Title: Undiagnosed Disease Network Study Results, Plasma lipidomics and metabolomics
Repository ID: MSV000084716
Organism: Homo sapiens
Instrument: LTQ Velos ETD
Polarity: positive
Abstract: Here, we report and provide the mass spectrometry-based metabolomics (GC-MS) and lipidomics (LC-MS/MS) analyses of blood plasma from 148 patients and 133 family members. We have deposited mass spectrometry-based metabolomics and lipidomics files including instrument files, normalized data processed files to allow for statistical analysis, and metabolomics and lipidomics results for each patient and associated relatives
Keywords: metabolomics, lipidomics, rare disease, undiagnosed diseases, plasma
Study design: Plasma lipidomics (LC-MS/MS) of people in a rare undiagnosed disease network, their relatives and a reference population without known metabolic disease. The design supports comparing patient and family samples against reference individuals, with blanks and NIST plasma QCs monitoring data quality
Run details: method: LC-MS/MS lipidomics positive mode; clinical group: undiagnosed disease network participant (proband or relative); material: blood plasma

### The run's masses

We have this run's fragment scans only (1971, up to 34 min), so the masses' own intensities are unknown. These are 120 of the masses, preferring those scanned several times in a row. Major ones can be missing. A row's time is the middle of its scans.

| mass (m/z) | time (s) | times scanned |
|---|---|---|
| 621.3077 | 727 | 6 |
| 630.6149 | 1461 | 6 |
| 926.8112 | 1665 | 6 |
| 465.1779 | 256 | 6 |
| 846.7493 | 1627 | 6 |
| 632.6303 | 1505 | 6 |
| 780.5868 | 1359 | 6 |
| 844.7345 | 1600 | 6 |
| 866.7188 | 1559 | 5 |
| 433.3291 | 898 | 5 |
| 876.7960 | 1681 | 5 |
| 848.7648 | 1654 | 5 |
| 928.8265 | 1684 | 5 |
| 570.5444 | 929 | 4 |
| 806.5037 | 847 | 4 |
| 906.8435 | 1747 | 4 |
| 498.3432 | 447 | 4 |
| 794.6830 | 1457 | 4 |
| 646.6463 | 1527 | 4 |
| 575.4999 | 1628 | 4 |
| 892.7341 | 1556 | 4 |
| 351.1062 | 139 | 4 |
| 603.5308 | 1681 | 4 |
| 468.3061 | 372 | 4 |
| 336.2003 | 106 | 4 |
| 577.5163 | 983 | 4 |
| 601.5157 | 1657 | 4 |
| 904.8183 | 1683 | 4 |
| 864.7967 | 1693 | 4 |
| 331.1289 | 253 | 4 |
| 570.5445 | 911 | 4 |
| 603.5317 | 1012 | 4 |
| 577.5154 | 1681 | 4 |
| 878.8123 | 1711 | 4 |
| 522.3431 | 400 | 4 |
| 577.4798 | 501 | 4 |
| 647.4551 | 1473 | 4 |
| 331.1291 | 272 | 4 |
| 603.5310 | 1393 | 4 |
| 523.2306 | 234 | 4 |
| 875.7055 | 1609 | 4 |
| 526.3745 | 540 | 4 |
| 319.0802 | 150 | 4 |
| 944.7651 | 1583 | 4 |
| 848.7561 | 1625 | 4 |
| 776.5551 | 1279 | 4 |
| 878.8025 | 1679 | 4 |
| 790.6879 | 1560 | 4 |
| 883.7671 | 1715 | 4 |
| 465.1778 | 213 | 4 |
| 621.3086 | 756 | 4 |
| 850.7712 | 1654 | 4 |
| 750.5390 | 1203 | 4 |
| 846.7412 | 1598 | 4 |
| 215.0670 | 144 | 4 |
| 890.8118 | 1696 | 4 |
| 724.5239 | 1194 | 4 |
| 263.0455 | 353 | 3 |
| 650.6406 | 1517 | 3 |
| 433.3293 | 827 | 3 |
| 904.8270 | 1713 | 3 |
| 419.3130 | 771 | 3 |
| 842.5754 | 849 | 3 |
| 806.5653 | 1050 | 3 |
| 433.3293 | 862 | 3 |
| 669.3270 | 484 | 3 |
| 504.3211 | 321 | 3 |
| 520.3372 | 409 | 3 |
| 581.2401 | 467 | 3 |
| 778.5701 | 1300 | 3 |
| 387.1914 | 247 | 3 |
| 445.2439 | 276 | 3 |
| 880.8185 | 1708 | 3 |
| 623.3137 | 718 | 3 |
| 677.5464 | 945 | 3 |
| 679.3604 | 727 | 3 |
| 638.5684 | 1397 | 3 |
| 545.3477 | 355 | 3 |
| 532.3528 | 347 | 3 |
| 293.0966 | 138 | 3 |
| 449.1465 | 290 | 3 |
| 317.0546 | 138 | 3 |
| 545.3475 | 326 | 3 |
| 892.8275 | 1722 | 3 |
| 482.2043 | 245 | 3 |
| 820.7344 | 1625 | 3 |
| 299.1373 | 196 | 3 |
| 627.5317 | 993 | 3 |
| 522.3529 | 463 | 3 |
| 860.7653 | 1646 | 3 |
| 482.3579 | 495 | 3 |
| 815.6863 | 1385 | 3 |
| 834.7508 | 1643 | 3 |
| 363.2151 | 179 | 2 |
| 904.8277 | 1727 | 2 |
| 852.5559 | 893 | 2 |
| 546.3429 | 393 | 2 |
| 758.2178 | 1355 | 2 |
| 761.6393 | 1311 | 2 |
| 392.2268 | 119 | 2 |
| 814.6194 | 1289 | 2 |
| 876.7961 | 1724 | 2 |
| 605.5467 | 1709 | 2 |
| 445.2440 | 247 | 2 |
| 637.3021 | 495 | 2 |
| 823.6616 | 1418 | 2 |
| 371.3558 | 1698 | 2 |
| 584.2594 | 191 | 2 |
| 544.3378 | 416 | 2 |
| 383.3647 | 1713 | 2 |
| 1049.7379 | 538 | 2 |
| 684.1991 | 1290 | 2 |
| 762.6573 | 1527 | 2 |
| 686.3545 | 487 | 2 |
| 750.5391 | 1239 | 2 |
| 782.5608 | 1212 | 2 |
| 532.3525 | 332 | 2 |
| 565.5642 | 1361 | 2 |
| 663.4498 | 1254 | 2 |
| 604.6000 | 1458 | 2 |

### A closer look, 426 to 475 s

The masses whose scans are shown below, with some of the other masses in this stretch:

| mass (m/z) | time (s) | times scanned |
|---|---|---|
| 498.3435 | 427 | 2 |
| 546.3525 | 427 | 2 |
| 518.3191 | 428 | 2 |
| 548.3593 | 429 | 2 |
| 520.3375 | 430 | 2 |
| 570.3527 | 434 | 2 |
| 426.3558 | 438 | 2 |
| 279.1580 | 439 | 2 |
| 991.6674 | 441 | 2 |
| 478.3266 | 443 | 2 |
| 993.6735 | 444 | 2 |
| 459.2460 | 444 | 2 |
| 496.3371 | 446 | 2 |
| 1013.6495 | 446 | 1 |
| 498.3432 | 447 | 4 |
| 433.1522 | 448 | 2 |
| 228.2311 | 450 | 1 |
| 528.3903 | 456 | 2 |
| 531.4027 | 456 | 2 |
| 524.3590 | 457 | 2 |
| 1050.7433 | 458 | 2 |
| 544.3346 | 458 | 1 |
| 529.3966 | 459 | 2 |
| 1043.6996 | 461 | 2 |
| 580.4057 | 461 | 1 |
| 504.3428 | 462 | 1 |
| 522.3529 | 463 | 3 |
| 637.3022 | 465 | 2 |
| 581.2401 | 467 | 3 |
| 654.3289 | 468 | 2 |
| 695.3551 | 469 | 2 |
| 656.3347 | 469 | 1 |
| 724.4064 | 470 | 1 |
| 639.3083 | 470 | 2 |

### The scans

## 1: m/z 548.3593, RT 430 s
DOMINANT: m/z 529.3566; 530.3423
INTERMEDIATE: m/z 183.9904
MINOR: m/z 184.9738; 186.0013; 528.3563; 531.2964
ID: Ion formula C28H53NO7P+; adduct and structure open. What was isolated is the M+2 isotope of that ion.

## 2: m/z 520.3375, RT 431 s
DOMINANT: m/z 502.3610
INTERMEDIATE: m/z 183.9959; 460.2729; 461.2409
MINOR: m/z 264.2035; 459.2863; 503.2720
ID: Ion formula C26H51NO7P+; adduct and structure open. This scan alone may not settle the call. Some main peaks are unassigned, so the spectrum may be mixed.

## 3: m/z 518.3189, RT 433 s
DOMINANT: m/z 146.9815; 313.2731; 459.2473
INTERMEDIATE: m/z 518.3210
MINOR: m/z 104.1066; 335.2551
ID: A weak lead: LPC 16:0, C24H50NO7P, [M+Na]+. Estimated probability 0.64.
Peak assignments: 104.1066 = C5H14NO+; 146.9815 = C2H5NaO4P+; 313.2731 = C19H37O3+; 459.2473 = C21H41NaO7P+ (C3H9N lost); 518.3210 = C24H50NNaO7P+ precursor

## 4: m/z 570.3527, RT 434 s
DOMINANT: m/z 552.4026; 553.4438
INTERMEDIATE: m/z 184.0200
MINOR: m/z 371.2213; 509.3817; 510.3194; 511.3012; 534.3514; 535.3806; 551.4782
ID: Tentative composition C30H53NO7P+. This scan alone may not settle the call. Some main peaks are unassigned, so the spectrum may be mixed.

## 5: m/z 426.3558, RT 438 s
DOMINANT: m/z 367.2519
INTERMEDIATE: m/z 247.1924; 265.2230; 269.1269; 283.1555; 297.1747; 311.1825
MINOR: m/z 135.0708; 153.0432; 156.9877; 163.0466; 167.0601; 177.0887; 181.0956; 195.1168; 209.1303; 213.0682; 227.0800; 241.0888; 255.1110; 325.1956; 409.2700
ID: Ion formula C25H48NO4+; adduct and structure open. This scan alone may not settle the call.

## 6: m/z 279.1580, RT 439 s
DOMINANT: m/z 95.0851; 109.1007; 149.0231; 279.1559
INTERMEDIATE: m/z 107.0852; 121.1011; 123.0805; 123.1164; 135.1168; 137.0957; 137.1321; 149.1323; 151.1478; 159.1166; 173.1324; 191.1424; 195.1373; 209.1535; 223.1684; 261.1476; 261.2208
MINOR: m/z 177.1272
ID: Likely formula C16H22O4 ([M+H]+, ion C16H23O4+). Estimated probability 0.93. Likely class: Benzene and substituted derivatives.
Peak assignments: 95.0851 = C7H11+; 107.0852 = C8H11+; 109.1007 = C8H13+; 121.1011 = C9H13+; 123.0805 = C8H11O+; 123.1164 = C9H15+; 135.1168 = C10H15+; 137.0957 = C9H13O+; 137.1321 = C10H17+; 149.0231 = C8H5O3+; 149.1323 = C11H17+; 151.1478 = C11H19+; 159.1166 = C12H15+; 173.1324 = C13H17+; 177.1272 = C12H17O+; 191.1424 = C13H19O+ (C3H4O3 lost); 195.1373 = C12H19O2+ (C4H4O2 lost); 209.1535 = C13H21O2+ (C3H2O2 lost); 223.1684 = C14H23O2+ (C2O2 lost); 261.1476 = C16H21O3+ (H2O lost); 279.1559 = C16H23O4+ precursor

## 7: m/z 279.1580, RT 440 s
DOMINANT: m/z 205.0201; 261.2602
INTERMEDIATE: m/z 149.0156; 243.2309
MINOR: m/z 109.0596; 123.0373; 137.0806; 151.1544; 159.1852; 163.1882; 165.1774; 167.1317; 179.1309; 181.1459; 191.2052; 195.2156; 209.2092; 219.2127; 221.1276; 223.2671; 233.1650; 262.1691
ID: Ion formula C16H23O4+; adduct and structure open. This scan alone may not settle the call. Some main peaks are unassigned, so the spectrum may be mixed.

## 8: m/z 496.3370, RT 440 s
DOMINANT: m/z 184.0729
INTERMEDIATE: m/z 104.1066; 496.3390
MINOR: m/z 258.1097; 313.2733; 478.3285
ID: Level 3: LPC 16:0 | C24H50NO7P | [M+H]+.
Peak assignments: 104.1066 = C5H14NO+; 184.0729 = C5H15NO4P+; 313.2733 = C19H37O3+; 478.3285 = C24H49NO6P+ (H2O lost); 496.3390 = C24H51NO7P+ precursor

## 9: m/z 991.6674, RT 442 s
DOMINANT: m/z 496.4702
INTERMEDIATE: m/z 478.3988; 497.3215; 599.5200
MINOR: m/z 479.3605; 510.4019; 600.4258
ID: Elutes with scan 8, and together they fit one molecule, C24H50NO7P, as [M+H]+ there and [2M+H]+ here. The ion is then C48H101N2O14P2+.
Peak assignments: 478.3988 = C30H54O4+•; 496.4702 = C31H62NO3+

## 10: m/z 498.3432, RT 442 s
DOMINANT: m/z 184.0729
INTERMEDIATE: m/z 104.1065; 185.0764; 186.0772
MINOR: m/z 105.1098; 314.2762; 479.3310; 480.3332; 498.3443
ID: Tentative composition C24H51NO7P+. What was isolated is the M+2 isotope of that ion. Estimated probability 0.78.

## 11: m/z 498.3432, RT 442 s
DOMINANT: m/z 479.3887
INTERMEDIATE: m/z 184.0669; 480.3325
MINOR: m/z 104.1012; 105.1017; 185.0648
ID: Tentative composition C24H51NO7P+. What was isolated is the M+2 isotope of that ion.

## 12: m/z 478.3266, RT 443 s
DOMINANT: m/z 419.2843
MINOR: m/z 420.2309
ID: Tentative composition C24H49NO6P+.

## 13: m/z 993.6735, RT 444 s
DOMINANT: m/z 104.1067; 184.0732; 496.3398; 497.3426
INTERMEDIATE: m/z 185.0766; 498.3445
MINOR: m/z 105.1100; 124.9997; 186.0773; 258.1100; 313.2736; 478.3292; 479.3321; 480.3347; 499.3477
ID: Tentative composition C48H101N2O14P2+. What was isolated is the M+2 isotope of that ion. Estimated probability 0.87.

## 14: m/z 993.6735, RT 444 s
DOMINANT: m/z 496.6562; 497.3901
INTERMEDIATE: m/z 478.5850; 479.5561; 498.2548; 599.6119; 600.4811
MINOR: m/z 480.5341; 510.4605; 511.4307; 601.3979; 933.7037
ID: Ion formula C48H101N2O14P2+; adduct and structure open. What was isolated is the M+2 isotope of that ion. Estimated probability 0.93.

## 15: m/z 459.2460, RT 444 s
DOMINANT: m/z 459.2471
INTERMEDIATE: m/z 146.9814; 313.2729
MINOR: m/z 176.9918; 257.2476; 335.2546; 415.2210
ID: [M+Na]+ of C21H41O7P; a weak lead is C=COP(=O)(O)OCC(O)COC(=O)CCCCCCCCCCCCCCC or something close to it. Estimated probability 0.51. Likely class: Glycerophospholipids.
Ranked candidates for C21H41O7P [M+Na]+: C=COP(=O)(O)OCC(O)COC(=O)CCCCCCCCCCCCCCC (25%); CCCCCCCCCCCCCCCC(=O)OCC(O)COP1(=O)OCCO1 (in silico) (10%); none of these (65%)
Peak assignments: 146.9814 = C2H5NaO4P+; 313.2729 = C19H37O3+; 415.2210 = C19H37NaO6P+ (C2H4O lost); 459.2471 = C21H41NaO7P+ precursor

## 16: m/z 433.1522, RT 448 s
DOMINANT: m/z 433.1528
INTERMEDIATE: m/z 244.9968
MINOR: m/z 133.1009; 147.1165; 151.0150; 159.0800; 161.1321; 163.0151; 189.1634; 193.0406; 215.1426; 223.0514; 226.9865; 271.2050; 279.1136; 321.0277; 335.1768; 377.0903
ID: Neutral losses: C4H8 to 377.0903. Low-mass fragments fit 161.1321 C12H17+, 147.1165 C11H15+. Candidate ion formulas, none certain: C19H31O7P2+, score 0.19. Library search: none.

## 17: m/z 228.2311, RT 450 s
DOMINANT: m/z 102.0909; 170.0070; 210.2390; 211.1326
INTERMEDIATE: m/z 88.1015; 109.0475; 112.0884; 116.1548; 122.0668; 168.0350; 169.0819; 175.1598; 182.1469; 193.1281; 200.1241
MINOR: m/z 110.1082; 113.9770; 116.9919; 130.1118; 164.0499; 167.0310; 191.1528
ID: Tentative composition C14H30NO+. Some main peaks are unassigned, so the spectrum may be mixed.

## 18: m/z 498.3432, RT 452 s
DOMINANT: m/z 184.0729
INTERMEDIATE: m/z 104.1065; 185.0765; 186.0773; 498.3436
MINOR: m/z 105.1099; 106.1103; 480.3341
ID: Tentative composition C24H51NO7P+. What was isolated is the M+2 isotope of that ion. Estimated probability 0.66.

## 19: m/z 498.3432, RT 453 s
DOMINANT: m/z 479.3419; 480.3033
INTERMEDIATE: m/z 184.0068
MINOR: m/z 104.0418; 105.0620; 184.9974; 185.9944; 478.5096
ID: Tentative composition C24H51NO7P+. What was isolated is the M+2 isotope of that ion.

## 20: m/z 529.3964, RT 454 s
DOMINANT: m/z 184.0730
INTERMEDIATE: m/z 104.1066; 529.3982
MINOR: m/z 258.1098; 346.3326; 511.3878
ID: Neutral losses: H2O to 511.3878. Candidate ion formulas, none certain: C32H53N2O4+, score 0.82. Top candidate: [M+H]+ of C32H52N2O4. Under C32H53N2O4+: assigned ions: 511.3878 C32H51N2O3+, 104.1066 C5H14NO+. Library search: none.

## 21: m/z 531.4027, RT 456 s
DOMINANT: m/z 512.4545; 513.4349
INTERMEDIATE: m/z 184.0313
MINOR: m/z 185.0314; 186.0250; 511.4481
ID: Tentative composition C33H55O5+. This scan alone may not settle the call. Some main peaks are unassigned, so the spectrum may be mixed.

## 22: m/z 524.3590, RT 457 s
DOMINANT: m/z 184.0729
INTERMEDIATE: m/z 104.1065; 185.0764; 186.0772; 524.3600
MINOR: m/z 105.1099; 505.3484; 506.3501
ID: Tentative composition C26H53NO7P+. Estimated probability 0.89. Likely class: Glycerophospholipids. What was isolated is the M+2 isotope of that ion.

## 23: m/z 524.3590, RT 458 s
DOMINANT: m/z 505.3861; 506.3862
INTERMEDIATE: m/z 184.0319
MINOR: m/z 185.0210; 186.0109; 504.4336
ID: Ion formula C26H53NO7P+; adduct and structure open. What was isolated is the M+2 isotope of that ion.

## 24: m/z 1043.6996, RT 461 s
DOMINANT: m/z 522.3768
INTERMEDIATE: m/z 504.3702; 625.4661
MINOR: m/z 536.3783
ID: Ion formula C52H105N2O14P2+; adduct and structure open. This scan alone may not settle the call. Some main peaks are unassigned, so the spectrum may be mixed.

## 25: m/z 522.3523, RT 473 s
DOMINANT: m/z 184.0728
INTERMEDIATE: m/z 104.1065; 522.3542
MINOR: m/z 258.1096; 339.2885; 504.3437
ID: lysophosphatidylcholine; LPC 18:1; C26H52NO7P; [M+H]+.
Peak assignments: 104.1065 = C5H14NO+; 184.0728 = C5H15NO4P+; 504.3437 = C26H51NO6P+ (H2O lost); 522.3542 = C26H53NO7P+ precursor

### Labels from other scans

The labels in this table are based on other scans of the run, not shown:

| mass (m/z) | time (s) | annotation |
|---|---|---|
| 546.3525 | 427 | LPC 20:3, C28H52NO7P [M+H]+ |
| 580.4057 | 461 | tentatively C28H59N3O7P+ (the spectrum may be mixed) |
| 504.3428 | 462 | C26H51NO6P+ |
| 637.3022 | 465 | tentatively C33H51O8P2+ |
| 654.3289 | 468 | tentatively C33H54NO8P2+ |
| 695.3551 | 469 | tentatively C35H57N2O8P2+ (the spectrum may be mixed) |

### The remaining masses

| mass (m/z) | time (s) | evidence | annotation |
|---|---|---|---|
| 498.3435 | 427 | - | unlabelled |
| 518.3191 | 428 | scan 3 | tentatively LPC 16:0, C24H50NO7P [M+Na]+ |
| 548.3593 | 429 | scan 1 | perhaps an isotope peak of C28H53NO7P+ |
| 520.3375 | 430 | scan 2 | probably C26H51NO7P+ (the spectrum may be mixed) |
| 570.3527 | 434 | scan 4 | tentatively C30H53NO7P+ (the spectrum may be mixed) |
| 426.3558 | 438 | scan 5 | probably C25H48NO4+ |
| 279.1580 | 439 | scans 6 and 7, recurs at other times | probably C16H22O4 [M+H]+ (perhaps background, or a peak's tail) |
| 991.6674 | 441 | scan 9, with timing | probably [2M+H]+ of the molecule that gives 496.3371 (LPC 16:0) |
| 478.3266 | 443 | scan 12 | tentatively C24H49NO6P+ |
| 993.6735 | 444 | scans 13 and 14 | perhaps an isotope peak of C48H101N2O14P2+ |
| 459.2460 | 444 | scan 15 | tentatively C=COP(=O)(O)OCC(O)COC(=O)CCCCCCCCCCCCCCC or an isomer, C21H41O7P [M+Na]+ |
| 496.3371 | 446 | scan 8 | LPC 16:0, C24H50NO7P [M+H]+ |
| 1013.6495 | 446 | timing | probably [2M+Na]+ of the molecule that gives 496.3371 (LPC 16:0) |
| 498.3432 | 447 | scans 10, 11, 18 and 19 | perhaps an isotope peak of C24H51NO7P+ |
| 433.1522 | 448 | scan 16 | unlabelled |
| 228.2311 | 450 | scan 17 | tentatively C14H30NO+ (the spectrum may be mixed) |
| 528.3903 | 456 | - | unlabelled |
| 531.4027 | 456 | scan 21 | tentatively C33H55O5+ (the spectrum may be mixed) |
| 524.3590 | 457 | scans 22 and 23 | perhaps an isotope peak of C26H53NO7P+ |
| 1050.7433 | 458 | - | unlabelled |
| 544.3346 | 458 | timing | probably [M+Na]+ of the molecule that gives 522.3529 (LPC 18:1) |
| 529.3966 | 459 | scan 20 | unlabelled |
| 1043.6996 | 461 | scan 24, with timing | probably [2M+H]+ of the molecule that gives 522.3529 (LPC 18:1) |
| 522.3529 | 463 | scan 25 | LPC 18:1, C26H52NO7P [M+H]+ |
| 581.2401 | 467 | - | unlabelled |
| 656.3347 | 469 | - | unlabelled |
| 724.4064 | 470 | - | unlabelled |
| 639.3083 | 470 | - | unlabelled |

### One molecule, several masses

- At 446 s, 3 masses probably come from one molecule, LPC 16:0 (C24H50NO7P): 496.3371 [M+H]+, 991.6674 [2M+H]+ and 1013.6495 [2M+Na]+.
- At 463 s, 3 masses probably come from one molecule, LPC 18:1 (C26H52NO7P): 522.3529 [M+H]+, 544.3346 [M+Na]+ and 1043.6996 [2M+H]+.